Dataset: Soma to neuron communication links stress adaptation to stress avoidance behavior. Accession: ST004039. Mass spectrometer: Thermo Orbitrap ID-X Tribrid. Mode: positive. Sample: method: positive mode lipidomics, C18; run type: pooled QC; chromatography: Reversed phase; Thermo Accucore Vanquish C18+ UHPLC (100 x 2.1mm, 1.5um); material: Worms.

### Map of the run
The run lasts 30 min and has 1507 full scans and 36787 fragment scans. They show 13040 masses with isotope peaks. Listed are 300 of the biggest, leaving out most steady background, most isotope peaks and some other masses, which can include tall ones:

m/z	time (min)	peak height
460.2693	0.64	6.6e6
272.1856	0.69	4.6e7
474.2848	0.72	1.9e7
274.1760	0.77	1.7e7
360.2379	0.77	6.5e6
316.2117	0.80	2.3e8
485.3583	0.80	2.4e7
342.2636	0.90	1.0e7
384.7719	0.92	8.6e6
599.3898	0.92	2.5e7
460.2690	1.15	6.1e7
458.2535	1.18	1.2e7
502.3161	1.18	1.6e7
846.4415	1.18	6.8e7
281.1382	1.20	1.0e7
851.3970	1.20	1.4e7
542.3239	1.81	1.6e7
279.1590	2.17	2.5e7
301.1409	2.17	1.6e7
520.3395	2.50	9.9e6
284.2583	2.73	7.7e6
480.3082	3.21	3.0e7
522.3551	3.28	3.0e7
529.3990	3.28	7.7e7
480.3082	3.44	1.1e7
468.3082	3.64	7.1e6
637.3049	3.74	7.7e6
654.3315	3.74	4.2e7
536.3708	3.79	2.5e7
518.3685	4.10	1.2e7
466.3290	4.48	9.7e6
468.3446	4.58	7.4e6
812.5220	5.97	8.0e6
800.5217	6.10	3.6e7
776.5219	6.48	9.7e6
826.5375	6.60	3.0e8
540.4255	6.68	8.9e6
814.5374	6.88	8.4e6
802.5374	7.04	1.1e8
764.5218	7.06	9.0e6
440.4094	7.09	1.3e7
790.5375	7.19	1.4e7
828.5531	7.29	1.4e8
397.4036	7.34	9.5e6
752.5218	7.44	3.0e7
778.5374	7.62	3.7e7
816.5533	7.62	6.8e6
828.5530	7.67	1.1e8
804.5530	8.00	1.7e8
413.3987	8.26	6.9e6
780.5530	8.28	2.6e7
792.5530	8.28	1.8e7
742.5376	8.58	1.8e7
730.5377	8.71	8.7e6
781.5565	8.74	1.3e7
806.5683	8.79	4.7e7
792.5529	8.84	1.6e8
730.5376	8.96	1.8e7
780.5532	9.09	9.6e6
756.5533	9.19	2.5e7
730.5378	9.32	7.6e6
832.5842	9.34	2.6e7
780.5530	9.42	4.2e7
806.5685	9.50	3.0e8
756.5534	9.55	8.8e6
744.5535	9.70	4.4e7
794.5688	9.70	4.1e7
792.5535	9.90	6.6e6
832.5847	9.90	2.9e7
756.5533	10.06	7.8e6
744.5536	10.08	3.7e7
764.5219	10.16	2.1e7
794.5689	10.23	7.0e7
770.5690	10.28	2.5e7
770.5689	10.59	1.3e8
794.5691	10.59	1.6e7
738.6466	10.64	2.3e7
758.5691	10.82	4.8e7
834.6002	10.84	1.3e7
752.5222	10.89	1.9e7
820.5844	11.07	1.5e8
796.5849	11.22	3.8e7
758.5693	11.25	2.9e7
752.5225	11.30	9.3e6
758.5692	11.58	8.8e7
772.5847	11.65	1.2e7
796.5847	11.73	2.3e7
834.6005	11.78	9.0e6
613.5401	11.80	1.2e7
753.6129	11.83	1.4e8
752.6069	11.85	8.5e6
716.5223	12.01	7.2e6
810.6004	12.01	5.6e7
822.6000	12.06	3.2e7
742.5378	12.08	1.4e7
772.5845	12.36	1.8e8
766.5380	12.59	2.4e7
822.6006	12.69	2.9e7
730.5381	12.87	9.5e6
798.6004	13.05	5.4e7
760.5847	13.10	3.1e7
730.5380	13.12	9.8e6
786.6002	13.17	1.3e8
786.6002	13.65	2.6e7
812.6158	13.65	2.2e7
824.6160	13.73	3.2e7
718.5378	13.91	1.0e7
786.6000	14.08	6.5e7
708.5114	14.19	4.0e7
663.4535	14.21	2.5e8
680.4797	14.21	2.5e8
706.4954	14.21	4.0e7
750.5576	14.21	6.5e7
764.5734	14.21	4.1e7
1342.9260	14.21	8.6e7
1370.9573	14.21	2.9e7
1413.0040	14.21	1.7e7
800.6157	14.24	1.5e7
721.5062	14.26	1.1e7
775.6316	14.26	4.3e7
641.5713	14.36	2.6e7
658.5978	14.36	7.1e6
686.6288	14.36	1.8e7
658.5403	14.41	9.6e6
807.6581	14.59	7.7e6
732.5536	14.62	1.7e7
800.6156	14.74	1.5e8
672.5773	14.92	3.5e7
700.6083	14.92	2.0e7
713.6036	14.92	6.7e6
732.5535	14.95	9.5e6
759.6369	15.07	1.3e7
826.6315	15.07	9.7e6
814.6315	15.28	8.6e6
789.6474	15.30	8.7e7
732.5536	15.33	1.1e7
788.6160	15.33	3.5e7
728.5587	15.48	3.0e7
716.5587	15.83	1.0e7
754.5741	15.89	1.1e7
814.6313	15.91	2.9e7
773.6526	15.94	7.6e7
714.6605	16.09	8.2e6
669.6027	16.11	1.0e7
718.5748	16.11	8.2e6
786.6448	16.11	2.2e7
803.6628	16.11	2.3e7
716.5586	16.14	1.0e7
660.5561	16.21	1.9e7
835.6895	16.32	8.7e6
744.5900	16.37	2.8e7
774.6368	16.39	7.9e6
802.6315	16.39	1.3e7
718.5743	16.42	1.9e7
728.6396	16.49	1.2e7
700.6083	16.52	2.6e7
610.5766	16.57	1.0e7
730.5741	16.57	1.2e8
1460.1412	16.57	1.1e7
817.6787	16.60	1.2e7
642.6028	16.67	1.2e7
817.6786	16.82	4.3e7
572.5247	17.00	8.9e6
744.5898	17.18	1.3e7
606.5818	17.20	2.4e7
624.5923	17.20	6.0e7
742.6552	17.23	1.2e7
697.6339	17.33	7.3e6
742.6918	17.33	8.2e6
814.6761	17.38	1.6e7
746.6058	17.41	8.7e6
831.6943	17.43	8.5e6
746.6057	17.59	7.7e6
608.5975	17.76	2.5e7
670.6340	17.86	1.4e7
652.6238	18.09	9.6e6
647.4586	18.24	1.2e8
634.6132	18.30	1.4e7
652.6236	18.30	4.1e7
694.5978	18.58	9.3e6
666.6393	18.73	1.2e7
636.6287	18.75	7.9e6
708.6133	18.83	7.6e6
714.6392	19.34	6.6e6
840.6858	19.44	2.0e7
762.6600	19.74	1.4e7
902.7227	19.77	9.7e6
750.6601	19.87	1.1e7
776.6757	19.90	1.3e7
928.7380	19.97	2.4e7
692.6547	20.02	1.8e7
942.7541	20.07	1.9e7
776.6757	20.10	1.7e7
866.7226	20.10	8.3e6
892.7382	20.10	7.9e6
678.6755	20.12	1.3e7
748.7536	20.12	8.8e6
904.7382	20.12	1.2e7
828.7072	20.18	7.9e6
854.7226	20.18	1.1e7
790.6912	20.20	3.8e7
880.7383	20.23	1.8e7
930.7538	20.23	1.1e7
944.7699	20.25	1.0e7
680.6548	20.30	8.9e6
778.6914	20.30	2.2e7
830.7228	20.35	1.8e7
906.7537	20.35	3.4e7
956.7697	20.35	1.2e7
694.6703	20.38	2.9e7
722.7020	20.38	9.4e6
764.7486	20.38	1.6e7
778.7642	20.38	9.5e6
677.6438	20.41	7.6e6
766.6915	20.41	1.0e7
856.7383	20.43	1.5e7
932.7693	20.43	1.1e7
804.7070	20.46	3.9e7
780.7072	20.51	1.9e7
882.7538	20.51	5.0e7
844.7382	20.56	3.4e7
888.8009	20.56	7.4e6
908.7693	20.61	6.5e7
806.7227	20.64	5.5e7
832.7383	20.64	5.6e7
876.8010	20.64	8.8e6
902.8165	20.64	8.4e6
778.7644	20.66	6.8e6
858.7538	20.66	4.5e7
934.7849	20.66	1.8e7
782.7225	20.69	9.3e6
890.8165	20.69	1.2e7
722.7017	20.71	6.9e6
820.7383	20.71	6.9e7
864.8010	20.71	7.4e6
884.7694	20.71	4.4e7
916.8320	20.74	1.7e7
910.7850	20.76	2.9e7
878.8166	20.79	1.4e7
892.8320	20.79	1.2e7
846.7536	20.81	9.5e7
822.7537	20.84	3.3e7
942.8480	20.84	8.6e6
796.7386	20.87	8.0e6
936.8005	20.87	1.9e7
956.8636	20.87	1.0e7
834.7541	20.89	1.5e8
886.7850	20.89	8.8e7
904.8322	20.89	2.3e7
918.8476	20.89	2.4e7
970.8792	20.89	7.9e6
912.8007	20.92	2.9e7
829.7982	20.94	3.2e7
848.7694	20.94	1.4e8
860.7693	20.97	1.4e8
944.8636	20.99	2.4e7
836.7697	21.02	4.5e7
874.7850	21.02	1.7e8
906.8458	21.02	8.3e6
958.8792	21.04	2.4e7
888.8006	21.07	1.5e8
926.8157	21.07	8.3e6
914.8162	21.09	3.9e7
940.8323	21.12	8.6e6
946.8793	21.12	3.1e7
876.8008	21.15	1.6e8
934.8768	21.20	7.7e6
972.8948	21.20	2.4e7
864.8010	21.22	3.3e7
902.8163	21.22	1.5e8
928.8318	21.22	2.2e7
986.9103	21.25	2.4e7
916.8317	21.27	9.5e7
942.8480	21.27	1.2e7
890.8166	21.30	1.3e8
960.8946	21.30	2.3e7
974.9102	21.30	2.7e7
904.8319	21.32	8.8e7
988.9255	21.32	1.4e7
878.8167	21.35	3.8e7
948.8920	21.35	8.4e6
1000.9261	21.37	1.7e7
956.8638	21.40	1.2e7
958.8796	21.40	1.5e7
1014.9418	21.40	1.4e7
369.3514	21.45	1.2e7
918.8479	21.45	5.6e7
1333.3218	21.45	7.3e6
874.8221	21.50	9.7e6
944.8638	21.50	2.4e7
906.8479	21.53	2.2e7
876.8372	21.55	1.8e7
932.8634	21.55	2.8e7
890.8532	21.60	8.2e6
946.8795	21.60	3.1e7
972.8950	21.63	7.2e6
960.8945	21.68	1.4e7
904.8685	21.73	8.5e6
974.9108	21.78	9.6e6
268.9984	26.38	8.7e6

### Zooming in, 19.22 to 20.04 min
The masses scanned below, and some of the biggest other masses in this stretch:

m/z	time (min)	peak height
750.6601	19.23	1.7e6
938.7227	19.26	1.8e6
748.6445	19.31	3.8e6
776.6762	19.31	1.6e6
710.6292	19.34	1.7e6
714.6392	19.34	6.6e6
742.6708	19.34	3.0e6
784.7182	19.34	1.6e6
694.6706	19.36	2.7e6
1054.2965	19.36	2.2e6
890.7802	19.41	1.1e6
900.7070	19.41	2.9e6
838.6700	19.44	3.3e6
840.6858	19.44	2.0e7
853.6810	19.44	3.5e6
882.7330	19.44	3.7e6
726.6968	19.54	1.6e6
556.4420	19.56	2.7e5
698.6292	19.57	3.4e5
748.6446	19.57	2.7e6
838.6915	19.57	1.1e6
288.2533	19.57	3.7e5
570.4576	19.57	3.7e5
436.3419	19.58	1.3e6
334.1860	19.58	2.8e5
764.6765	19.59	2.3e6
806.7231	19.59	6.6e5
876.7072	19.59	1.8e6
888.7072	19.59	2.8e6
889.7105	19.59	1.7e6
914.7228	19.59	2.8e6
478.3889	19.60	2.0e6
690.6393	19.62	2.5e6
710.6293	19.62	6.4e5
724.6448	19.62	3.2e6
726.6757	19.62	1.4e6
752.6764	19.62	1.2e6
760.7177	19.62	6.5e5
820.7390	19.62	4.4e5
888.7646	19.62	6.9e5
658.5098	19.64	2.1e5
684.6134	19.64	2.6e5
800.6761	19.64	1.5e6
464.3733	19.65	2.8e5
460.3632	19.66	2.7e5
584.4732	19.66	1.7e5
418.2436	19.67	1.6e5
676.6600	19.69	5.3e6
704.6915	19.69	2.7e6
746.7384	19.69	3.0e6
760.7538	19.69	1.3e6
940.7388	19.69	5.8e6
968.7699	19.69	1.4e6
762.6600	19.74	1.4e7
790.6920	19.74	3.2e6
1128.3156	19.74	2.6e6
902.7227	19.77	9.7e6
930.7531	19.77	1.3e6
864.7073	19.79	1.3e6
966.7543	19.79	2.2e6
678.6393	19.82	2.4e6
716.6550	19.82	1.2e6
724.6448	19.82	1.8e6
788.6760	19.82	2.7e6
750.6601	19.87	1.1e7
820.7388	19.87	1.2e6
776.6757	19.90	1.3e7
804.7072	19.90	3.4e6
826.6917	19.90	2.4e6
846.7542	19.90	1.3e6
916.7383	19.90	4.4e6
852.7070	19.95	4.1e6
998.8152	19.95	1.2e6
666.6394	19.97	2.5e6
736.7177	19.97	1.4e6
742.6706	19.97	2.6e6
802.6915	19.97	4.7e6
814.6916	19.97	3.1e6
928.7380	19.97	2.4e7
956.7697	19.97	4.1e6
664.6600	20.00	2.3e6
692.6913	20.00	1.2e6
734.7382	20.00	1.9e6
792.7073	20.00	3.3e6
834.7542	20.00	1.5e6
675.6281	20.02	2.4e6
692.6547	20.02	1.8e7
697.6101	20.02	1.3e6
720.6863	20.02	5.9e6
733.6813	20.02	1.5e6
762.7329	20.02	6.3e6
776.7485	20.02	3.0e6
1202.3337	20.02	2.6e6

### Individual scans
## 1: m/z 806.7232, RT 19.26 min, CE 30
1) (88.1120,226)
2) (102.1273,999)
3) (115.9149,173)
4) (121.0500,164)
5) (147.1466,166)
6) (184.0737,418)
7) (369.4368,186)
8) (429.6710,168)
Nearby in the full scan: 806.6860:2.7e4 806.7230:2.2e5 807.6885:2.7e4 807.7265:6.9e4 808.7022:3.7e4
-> Low-mass fragments fit 102.1273 C6H16N+, 88.1120 C5H14N+.

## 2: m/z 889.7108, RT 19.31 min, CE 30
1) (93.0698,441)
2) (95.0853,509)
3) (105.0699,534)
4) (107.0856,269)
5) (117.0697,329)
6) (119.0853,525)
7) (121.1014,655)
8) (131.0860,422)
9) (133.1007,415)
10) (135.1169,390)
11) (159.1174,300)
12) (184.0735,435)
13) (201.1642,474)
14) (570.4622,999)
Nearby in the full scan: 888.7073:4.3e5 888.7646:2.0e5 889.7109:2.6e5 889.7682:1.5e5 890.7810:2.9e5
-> Low-mass fragments fit 135.1169 C10H15+, 133.1007 C10H13+, 121.1014 C9H13+, 119.0853 C9H11+, 117.0697 C9H9+, 107.0856 C8H11+, 105.0699 C8H9+, 95.0853 C7H11+, 93.0698 C7H9+.

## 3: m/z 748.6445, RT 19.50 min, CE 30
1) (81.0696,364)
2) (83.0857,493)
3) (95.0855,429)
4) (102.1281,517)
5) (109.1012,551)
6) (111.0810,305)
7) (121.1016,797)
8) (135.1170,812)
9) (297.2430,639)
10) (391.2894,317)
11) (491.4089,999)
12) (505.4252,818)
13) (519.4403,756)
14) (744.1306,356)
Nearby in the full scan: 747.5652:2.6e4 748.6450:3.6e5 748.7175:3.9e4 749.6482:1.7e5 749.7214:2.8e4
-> The ion is C46H86NO6+. Class: Glycerolipids.
Peak assignments:
- 81.0696 C6H9+
- 83.0857 C6H11+
- 95.0855 C7H11+
- 109.1012 C8H13+
- 111.0810 C7H11O+
- 121.1016 C9H13+
- 135.1170 C10H15+
- 491.4089 C31H55O4+
- 505.4252 C32H57O4+
- 519.4403 C33H59O4+

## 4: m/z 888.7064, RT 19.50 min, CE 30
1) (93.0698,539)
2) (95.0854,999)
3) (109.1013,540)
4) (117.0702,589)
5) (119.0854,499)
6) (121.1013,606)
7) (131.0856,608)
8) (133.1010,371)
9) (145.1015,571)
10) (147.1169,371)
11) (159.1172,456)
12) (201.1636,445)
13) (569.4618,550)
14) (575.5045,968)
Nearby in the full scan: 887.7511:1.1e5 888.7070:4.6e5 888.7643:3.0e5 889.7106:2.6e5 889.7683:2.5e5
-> The ion is C57H94NO6+. Class: Glycerolipids.
Peak assignments:
- 93.0698 C7H9+
- 95.0854 C7H11+
- 109.1013 C8H13+
- 117.0702 C9H9+
- 119.0854 C9H11+
- 121.1013 C9H13+
- 131.0856 C10H11+
- 133.1010 C10H13+
- 145.1015 C11H13+
- 147.1169 C11H15+
- 159.1172 C12H15+
- 201.1636 C15H21+
- 575.5045 C40H65NO+•

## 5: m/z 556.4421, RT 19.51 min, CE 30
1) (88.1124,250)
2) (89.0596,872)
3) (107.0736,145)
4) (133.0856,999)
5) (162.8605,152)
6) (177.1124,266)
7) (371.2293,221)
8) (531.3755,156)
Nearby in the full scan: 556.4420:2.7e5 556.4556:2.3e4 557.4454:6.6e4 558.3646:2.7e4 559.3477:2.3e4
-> The ion is C28H62NO9+. Class: Organooxygen compounds.
Peak assignments:
- 89.0596 C4H9O2+
- 133.0856 C6H13O3+
- 177.1124 C8H17O4+

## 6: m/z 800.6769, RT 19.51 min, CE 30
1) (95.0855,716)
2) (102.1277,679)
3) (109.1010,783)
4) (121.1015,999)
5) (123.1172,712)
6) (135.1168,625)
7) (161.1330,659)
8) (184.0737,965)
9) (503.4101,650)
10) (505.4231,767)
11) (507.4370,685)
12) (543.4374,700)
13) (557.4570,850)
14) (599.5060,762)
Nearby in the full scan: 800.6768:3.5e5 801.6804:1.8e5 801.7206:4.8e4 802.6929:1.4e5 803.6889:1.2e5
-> The ion is best explained as C50H90NO6+.
Peak assignments:
- 95.0855 C7H11+
- 102.1277 C6H16N+
- 109.1010 C8H13+
- 121.1015 C9H13+
- 123.1172 C9H15+
- 135.1168 C10H15+
- 161.1330 C12H17+
- 505.4231 C32H57O4+
- 557.4570 C36H61O4+

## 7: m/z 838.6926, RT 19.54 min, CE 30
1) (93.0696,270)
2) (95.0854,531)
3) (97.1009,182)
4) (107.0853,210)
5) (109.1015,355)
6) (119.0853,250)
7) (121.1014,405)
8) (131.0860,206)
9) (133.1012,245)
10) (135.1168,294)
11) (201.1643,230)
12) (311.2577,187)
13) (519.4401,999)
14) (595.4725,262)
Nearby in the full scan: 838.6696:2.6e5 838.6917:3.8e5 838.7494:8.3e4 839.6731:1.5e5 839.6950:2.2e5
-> C53H92NO6+; most likely C53H88O6 as [M+NH4]+. No structure assigned. Class: Glycerolipids.
Peak assignments:
- 93.0696 C7H9+
- 95.0854 C7H11+
- 97.1009 C7H13+
- 107.0853 C8H11+
- 109.1015 C8H13+
- 119.0853 C9H11+
- 121.1014 C9H13+
- 131.0860 C10H11+
- 133.1012 C10H13+
- 135.1168 C10H15+
- 201.1643 C15H21+
- 311.2577 C19H35O3+
- 519.4401 C33H59O4+
- 595.4725 C39H63O4+

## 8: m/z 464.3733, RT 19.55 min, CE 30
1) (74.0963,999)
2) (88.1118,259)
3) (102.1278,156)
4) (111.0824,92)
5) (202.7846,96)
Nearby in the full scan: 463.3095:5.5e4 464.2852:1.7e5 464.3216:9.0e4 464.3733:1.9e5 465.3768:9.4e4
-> The ion is C28H50NO4+.
Peak assignments:
- 74.0963 C4H12N+
- 88.1118 C5H14N+
- 102.1278 C6H16N+

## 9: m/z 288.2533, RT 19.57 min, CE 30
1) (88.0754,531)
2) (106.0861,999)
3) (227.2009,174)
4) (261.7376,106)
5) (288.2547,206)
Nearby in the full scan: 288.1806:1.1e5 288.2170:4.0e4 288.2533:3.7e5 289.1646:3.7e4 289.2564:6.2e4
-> Lauryl diethanolamide, CCCCCCCCCCCC(=O)N(CCO)CCO or a close isomer (C16H33NO3, [M+H]+). Class: Fatty Acyls.
Peak assignments:
- 88.0754 C4H10NO+
- 106.0861 C4H12NO2+
- 227.2009 C14H27O2+ loss of C2H7NO
- 288.2547 C16H34NO3+ precursor
Candidates for C16H33NO3 [M+H]+, with the chance of each:
- Lauryl diethanolamide, CCCCCCCCCCCC(=O)N(CCO)CCO: 0.16
- not listed: 0.84

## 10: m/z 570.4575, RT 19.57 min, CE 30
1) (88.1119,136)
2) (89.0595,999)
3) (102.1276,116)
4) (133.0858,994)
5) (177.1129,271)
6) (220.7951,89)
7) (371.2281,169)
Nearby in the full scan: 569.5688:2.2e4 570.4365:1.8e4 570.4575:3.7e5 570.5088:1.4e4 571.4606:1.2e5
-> C29H64NO9+; most likely C29H60O9 as [M+NH4]+. No structure assigned. Class: Organooxygen compounds.
Peak assignments:
- 89.0595 C4H9O2+
- 133.0858 C6H13O3+
Candidates for C29H60O9 [M+NH4]+, with the chance of each:
- CCCCCCCCCCCC(C)OCCOCCOCCOCCOCCOCCOCCOCCO: 0.26
- CCCCCCCCCCCCCOCCOCCOCCOCCOCCOCCOCCOCCO: 0.14
- CCCCCCCCCCC(CC)OCCOCCOCCOCCOCCOCCOCCOCCO (in silico): 0.04
- CCCCCCC(CCCCCC)OCCOCCOCCOCCOCCOCCOCCOCCO (in silico): 0.03
- not listed: 0.53

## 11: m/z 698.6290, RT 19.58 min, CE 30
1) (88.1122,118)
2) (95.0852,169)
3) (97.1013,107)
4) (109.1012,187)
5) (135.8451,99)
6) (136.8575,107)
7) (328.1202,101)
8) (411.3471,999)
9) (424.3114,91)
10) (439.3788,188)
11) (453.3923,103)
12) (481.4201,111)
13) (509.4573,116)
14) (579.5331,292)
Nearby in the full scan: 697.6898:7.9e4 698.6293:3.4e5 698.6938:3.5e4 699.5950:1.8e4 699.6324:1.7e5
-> C42H84NO6+; most likely C42H80O6 as [M+NH4]+. No structure assigned. Class: Glycerolipids.
Peak assignments:
- 95.0852 C7H11+
- 97.1013 C7H13+
- 109.1012 C8H13+
- 411.3471 C25H47O4+
- 453.3923 C28H53O4+
- 579.5331 C37H71O4+

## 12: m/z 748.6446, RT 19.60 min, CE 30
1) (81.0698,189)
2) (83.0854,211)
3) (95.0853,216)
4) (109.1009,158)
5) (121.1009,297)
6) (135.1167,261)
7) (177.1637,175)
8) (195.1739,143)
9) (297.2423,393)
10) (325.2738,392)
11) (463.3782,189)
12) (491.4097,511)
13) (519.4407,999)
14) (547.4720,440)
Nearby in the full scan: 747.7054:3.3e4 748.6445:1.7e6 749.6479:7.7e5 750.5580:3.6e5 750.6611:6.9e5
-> Level 3: TG 43:3 | C46H82O6 | [M+NH4]+.
Peak assignments:
- 81.0698 C6H9+
- 83.0854 C6H11+
- 95.0853 C7H11+
- 109.1009 C8H13+
- 121.1009 C9H13+
- 135.1167 C10H15+
- 177.1637 C13H21+
- 195.1739 C13H23O+
- 297.2423 C18H33O3+
- 325.2738 C20H37O3+
- 463.3782 C29H51O4+
- 491.4097 C31H55O4+
- 519.4407 C33H59O4+
- 547.4720 C35H63O4+

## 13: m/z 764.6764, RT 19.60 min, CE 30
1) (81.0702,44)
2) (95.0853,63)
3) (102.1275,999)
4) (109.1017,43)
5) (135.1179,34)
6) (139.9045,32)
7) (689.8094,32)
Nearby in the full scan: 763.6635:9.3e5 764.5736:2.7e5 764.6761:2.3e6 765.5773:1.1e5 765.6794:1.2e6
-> The ion is C47H90NO6+. Class: Glycerolipids.
Peak assignments:
- 81.0702 C6H9+
- 95.0853 C7H11+
- 109.1017 C8H13+

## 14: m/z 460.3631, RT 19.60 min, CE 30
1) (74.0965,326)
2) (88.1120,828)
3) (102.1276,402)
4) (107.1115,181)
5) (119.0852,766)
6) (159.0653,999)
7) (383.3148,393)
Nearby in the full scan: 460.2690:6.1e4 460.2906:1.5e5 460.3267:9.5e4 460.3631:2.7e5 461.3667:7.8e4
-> The ion is C25H50NO6+.
Peak assignments:
- 119.0852 C9H11+
- 159.0653 C7H11O4+
- 383.3148 C23H43O4+ loss of C2H7NO2

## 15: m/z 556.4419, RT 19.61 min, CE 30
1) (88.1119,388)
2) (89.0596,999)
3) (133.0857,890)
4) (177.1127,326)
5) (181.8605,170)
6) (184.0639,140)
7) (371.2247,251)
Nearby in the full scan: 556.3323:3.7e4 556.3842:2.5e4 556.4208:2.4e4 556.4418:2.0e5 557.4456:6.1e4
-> The ion is C28H62NO9+. Class: Organooxygen compounds.
Peak assignments:
- 89.0596 C4H9O2+
- 133.0857 C6H13O3+
- 177.1127 C8H17O4+

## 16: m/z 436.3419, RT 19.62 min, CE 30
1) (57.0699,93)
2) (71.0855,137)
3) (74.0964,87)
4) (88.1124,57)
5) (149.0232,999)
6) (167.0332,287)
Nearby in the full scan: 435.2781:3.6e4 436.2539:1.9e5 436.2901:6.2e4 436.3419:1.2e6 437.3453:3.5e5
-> C26H46NO4+; most likely C26H42O4 as [M+NH4]+. No structure assigned. Class: Benzene and substituted derivatives.
Peak assignments:
- 57.0699 C4H9+
- 71.0855 C5H11+
- 149.0232 C8H5O3+
- 167.0332 C8H7O4+

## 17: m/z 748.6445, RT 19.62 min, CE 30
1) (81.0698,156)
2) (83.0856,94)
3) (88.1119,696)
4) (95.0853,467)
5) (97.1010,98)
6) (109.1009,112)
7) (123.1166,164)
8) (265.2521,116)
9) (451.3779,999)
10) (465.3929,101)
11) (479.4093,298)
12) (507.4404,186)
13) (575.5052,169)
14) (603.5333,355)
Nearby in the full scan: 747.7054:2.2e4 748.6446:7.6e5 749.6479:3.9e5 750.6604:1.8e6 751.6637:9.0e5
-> The ion is C46H86NO6+. Class: Glycerolipids.
Peak assignments:
- 81.0698 C6H9+
- 83.0856 C6H11+
- 95.0853 C7H11+
- 97.1010 C7H13+
- 109.1009 C8H13+
- 123.1166 C9H15+
- 265.2521 C18H33O+
- 451.3779 C28H51O4+
- 465.3929 C29H53O4+
- 479.4093 C30H55O4+
- 507.4404 C32H59O4+
- 603.5333 C39H71O4+

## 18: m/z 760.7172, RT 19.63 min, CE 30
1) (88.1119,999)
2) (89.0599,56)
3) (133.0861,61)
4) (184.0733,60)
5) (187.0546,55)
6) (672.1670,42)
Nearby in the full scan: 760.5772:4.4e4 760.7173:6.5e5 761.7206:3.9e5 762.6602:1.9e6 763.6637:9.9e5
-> Low-mass fragments fit 133.0861 C6H13O3+, 89.0599 C4H9O2+, 88.1119 C5H14N+.

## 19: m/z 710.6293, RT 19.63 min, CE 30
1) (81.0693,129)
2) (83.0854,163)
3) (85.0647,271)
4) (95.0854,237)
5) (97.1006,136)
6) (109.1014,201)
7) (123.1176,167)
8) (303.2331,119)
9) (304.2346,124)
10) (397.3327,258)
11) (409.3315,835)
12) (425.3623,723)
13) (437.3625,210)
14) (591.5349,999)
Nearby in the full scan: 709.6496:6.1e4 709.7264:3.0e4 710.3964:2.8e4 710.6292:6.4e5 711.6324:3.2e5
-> Best ion formula, uncertain: C43H84NO6+.
Peak assignments:
- 81.0693 C6H9+
- 83.0854 C6H11+
- 85.0647 C5H9O+
- 95.0854 C7H11+
- 97.1006 C7H13+
- 109.1014 C8H13+
- 409.3315 C25H45O4+
- 425.3623 C26H49O4+
- 437.3625 C27H49O4+
- 591.5349 C38H71O4+

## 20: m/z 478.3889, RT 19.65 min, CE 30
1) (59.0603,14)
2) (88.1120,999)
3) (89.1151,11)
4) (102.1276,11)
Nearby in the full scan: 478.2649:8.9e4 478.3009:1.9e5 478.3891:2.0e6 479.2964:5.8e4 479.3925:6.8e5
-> The ion is C29H52NO4+.
Peak assignments:
- 88.1120 C5H14N+

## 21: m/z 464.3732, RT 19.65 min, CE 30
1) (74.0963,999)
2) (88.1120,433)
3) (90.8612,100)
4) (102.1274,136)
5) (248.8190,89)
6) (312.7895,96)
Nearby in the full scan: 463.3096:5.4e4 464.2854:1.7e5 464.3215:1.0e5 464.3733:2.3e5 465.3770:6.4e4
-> The ion is C28H50NO4+.
Peak assignments:
- 74.0963 C4H12N+
- 88.1120 C5H14N+
- 102.1274 C6H16N+

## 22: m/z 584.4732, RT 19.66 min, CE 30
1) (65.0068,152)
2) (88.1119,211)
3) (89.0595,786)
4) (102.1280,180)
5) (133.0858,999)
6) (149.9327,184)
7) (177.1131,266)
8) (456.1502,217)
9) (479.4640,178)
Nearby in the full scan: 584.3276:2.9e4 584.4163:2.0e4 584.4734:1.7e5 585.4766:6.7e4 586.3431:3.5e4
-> The ion is C30H66NO9+. Class: Organooxygen compounds.
Peak assignments:
- 89.0595 C4H9O2+
- 133.0858 C6H13O3+

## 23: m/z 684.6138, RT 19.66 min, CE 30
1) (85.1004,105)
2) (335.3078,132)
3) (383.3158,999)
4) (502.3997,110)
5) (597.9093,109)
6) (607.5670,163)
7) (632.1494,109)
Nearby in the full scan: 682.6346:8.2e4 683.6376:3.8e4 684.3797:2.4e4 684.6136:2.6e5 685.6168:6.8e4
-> C41H82NO6+; most likely C41H78O6 as [M+NH4]+. No structure assigned.
Peak assignments:
- 85.1004 C6H13+
- 383.3158 C23H43O4+

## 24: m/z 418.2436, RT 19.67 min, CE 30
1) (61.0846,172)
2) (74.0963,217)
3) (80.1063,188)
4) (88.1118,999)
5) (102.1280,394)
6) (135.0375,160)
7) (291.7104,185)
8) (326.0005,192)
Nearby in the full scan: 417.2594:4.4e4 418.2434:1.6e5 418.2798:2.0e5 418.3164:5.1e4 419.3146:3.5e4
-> Low-mass fragments fit 88.1118 C5H14N+, 74.0963 C4H12N+. The spectrum may be mixed.

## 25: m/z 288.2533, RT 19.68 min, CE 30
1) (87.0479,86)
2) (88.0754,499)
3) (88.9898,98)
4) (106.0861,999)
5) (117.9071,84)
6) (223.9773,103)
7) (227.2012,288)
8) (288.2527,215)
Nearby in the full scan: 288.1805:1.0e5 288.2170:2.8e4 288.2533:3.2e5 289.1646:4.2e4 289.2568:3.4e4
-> Lauryl diethanolamide, CCCCCCCCCCCC(=O)N(CCO)CCO or a close isomer (C16H33NO3, [M+H]+). Class: Fatty Acyls.
Peak assignments:
- 88.0754 C4H10NO+
- 106.0861 C4H12NO2+
- 288.2527 C16H34NO3+ precursor
Candidates for C16H33NO3 [M+H]+, with the chance of each:
- Lauryl diethanolamide, CCCCCCCCCCCC(=O)N(CCO)CCO: 0.16
- not listed: 0.84

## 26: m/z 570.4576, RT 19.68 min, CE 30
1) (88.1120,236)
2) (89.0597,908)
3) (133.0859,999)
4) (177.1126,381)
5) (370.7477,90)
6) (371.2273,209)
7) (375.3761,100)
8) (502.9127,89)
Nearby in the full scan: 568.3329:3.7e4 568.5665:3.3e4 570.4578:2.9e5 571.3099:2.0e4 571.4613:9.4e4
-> The ion is C29H64NO9+. Class: Organooxygen compounds.
Peak assignments:
- 89.0597 C4H9O2+
- 133.0859 C6H13O3+
- 177.1126 C8H17O4+
- 371.2273 C16H35O9+

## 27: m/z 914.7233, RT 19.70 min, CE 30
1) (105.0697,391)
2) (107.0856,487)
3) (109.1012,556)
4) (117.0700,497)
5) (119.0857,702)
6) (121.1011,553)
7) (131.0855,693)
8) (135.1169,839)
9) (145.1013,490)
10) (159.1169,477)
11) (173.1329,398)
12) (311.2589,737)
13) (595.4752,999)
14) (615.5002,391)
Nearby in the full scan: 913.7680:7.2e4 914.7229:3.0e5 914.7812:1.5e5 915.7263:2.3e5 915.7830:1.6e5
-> The ion is C59H96NO6+. Class: Glycerolipids.
Peak assignments:
- 105.0697 C8H9+
- 107.0856 C8H11+
- 109.1012 C8H13+
- 117.0700 C9H9+
- 119.0857 C9H11+
- 121.1011 C9H13+
- 131.0855 C10H11+
- 135.1169 C10H15+
- 145.1013 C11H13+
- 159.1169 C12H15+
- 173.1329 C13H17+
- 595.4752 C42H61NO+•
- 615.5002 C42H65NO2+•

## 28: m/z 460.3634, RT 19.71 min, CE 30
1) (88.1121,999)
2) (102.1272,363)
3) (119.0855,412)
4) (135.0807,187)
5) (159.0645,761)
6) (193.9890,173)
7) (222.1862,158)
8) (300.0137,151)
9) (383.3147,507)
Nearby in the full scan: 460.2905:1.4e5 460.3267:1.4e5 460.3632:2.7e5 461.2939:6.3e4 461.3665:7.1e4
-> The ion is C25H50NO6+.
Peak assignments:
- 119.0855 C9H11+
- 135.0807 C9H11O+
- 159.0645 C7H11O4+
- 383.3147 C23H43O4+ loss of C2H7NO2

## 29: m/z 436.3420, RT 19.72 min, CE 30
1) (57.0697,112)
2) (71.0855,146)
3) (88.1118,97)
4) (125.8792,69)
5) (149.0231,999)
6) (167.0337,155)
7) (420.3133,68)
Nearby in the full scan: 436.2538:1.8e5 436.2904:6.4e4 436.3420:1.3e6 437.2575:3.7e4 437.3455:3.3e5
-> C26H46NO4+; most likely C26H42O4 as [M+NH4]+. No structure assigned. Class: Benzene and substituted derivatives.
Peak assignments:
- 57.0697 C4H9+
- 71.0855 C5H11+
- 149.0231 C8H5O3+
- 167.0337 C8H7O4+
Candidates for C26H42O4 [M+NH4]+, with the chance of each:
- Dinonyl phthalate, CCCCCCCCCOC(=O)c1ccccc1C(=O)OCCCCCCCCC: 0.11
- Octyl decyl phthalate, CCCCCCCCCCOC(=O)c1ccccc1C(=O)OCCCCCCCC: 0.05
- 1-O-heptyl 2-O-undecyl benzene-1,2-dicarboxylate, CCCCCCCCCCCOC(=O)c1ccccc1C(=O)OCCCCCCC: 0.04
- bis(2-ethylheptyl) benzene-1,2-dicarboxylate, CCCCCC(CC)COC(=O)c1ccccc1C(=O)OCC(CC)CCCCC: 0.03
- not listed: 0.77

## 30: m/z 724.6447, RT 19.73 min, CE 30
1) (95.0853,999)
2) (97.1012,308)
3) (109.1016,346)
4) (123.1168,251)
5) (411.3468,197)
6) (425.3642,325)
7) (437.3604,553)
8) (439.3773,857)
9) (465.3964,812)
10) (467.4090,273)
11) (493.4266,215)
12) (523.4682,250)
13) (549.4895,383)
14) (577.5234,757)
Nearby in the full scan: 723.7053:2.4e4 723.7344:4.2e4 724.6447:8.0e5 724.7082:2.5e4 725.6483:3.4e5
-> The ion is C44H86NO6+. Class: Glycerolipids.
Peak assignments:
- 95.0853 C7H11+
- 97.1012 C7H13+
- 109.1016 C8H13+
- 123.1168 C9H15+
- 411.3468 C25H47O4+
- 437.3604 C27H49O4+
- 439.3773 C27H51O4+
- 467.4090 C29H55O4+

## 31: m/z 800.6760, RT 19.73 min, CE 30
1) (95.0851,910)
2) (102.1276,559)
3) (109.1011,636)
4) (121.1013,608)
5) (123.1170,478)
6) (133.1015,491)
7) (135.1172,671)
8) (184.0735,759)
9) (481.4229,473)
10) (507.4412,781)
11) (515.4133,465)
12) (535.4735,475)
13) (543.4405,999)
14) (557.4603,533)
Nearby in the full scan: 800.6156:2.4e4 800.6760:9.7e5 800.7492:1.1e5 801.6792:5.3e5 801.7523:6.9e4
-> Low-mass fragments fit 123.1170 C9H15+, 121.1013 C9H13+, 109.1011 C8H13+, 102.1276 C6H16N+, 95.0851 C7H11+.

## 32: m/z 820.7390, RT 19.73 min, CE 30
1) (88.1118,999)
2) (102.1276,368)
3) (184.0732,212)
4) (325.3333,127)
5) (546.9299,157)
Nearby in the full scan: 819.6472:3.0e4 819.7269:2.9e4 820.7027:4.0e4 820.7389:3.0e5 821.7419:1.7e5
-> Best ion formula, uncertain: C51H98NO6+. Class: Glycerolipids.

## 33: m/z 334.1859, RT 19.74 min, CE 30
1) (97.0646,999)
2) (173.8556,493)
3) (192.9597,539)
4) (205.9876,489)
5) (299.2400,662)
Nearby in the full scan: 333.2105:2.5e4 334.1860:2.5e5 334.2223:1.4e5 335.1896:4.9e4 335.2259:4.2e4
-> Best ion formula, uncertain: C15H28NO7+. This scan alone may not settle the call. Some main peaks are unassigned, so the spectrum may be mixed.

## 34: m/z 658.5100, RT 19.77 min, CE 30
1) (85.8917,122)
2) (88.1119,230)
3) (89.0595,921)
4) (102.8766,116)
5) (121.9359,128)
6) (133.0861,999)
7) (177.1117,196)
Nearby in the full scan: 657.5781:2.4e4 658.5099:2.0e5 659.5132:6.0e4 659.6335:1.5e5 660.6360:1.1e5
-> Best ion formula, uncertain: C33H72NO11+. Class: Organooxygen compounds.
Peak assignments:
- 89.0595 C4H9O2+
- 133.0861 C6H13O3+
- 177.1117 C8H17O4+

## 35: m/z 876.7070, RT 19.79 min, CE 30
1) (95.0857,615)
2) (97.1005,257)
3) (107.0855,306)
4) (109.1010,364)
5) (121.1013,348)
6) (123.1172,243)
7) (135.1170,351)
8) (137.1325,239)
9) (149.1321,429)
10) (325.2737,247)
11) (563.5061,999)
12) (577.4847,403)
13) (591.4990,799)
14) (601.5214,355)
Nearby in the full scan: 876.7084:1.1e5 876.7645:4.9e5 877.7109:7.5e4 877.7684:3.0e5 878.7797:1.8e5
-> Best ion formula, uncertain: C56H94NO6+. The spectrum may be mixed.
Peak assignments:
- 95.0857 C7H11+
- 97.1005 C7H13+
- 107.0855 C8H11+
- 109.1010 C8H13+
- 121.1013 C9H13+
- 123.1172 C9H15+
- 135.1170 C10H15+
- 137.1325 C10H17+
- 149.1321 C11H17+
- 325.2737 C20H37O3+
- 563.5061 C39H65NO+•
- 577.4847 C39H63NO2+•
- 591.4990 C40H65NO2+•
- 601.5214 C42H67NO+•

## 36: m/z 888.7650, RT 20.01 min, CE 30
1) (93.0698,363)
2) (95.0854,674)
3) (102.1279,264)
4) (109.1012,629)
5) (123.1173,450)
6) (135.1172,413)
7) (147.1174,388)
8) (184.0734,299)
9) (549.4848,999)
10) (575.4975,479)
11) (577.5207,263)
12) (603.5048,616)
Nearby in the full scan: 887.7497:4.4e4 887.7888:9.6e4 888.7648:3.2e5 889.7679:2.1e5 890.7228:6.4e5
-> Best ion formula, uncertain: C55H102NO7+. The call may need more than this one scan.
Peak assignments:
- 93.0698 C7H9+
- 95.0854 C7H11+
- 109.1012 C8H13+
- 123.1173 C9H15+
- 135.1172 C10H15+
- 147.1174 C11H15+

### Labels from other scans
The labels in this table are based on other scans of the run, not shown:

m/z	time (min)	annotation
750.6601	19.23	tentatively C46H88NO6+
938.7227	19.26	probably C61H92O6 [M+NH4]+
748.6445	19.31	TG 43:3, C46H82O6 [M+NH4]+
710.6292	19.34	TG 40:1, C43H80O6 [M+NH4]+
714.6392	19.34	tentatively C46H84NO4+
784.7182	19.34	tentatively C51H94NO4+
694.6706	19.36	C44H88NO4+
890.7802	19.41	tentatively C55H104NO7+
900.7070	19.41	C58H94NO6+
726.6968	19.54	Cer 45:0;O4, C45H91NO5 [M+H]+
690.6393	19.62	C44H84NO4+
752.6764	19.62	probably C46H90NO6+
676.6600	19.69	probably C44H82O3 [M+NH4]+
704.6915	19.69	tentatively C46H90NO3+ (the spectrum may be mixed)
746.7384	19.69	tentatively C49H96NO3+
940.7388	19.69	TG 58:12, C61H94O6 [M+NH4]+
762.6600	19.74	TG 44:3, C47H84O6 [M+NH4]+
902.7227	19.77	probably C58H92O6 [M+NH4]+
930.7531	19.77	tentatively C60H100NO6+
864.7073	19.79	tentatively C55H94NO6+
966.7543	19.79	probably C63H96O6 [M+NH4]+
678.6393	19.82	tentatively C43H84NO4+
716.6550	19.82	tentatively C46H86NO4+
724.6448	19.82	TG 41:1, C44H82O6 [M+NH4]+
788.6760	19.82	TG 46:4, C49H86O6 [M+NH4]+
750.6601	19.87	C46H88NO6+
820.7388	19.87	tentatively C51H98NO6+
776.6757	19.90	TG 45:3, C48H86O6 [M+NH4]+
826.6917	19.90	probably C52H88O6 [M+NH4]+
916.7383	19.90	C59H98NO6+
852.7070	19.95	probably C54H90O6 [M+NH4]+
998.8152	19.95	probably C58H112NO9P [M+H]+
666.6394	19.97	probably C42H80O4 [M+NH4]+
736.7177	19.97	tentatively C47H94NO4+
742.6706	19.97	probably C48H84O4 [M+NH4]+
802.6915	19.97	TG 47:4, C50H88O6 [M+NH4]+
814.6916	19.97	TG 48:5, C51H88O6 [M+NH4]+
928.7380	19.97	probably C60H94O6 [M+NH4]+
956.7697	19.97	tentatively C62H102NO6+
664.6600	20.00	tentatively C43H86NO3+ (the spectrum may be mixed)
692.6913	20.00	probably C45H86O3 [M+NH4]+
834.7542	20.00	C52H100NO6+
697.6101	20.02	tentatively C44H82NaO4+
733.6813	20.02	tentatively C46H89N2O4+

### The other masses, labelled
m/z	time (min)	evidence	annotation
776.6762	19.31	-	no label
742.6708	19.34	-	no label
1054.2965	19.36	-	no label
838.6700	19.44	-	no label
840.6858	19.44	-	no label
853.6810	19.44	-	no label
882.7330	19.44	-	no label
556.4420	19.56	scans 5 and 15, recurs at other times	C28H62NO9+ (perhaps background, or a peak's tail)
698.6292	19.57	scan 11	probably C42H80O6 [M+NH4]+
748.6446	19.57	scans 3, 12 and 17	TG 43:3, C46H82O6 [M+NH4]+
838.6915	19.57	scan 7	probably C53H88O6 [M+NH4]+
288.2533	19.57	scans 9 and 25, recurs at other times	Lauryl diethanolamide or an isomer, C16H33NO3 [M+H]+, usually a lab contaminant (perhaps background, or a peak's tail)
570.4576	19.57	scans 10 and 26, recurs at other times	probably C29H60O9 [M+NH4]+ (perhaps background, or a peak's tail)
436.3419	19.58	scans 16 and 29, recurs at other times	probably C26H42O4 [M+NH4]+ (perhaps background, or a peak's tail)
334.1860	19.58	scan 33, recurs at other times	tentatively C15H28NO7+ (the spectrum may be mixed) (perhaps background, or a peak's tail)
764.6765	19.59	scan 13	C47H90NO6+
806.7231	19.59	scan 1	no label
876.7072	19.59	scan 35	tentatively C56H94NO6+ (the spectrum may be mixed)
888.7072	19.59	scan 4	C57H94NO6+
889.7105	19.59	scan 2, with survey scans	probably an isotope peak of 888.7072
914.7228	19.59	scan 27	C59H96NO6+
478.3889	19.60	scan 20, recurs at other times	C29H52NO4+ (perhaps background, or a peak's tail)
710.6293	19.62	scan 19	tentatively C43H84NO6+
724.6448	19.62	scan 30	C44H86NO6+
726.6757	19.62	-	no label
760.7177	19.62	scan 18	no label
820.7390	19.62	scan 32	tentatively C51H98NO6+
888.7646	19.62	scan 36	tentatively C55H102NO7+
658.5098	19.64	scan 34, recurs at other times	tentatively C33H72NO11+ (perhaps background, or a peak's tail)
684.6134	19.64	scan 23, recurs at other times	probably C41H78O6 [M+NH4]+ (perhaps background, or a peak's tail)
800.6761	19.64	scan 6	C50H90NO6+
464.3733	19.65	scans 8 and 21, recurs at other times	C28H50NO4+ (perhaps background, or a peak's tail)
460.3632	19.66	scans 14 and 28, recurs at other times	C25H50NO6+ (perhaps background, or a peak's tail)
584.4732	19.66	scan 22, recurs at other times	C30H66NO9+ (perhaps background, or a peak's tail)
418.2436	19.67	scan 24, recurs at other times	no label (perhaps background, or a peak's tail)
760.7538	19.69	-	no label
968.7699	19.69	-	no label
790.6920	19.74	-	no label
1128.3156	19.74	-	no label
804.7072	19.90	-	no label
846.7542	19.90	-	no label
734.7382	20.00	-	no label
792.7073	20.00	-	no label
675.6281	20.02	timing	probably [M+H]+ of the molecule that gives 697.6101 (tentatively C44H82O4)
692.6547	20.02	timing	probably [M+NH4]+ of the molecule that gives 697.6101 (tentatively C44H82O4)
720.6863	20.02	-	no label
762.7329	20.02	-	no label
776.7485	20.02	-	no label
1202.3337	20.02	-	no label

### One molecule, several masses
- At 20.02 min, 3 masses probably come from one molecule, C44H82O4: 697.6101 [M+Na]+, 675.6281 [M+H]+ and 692.6547 [M+NH4]+.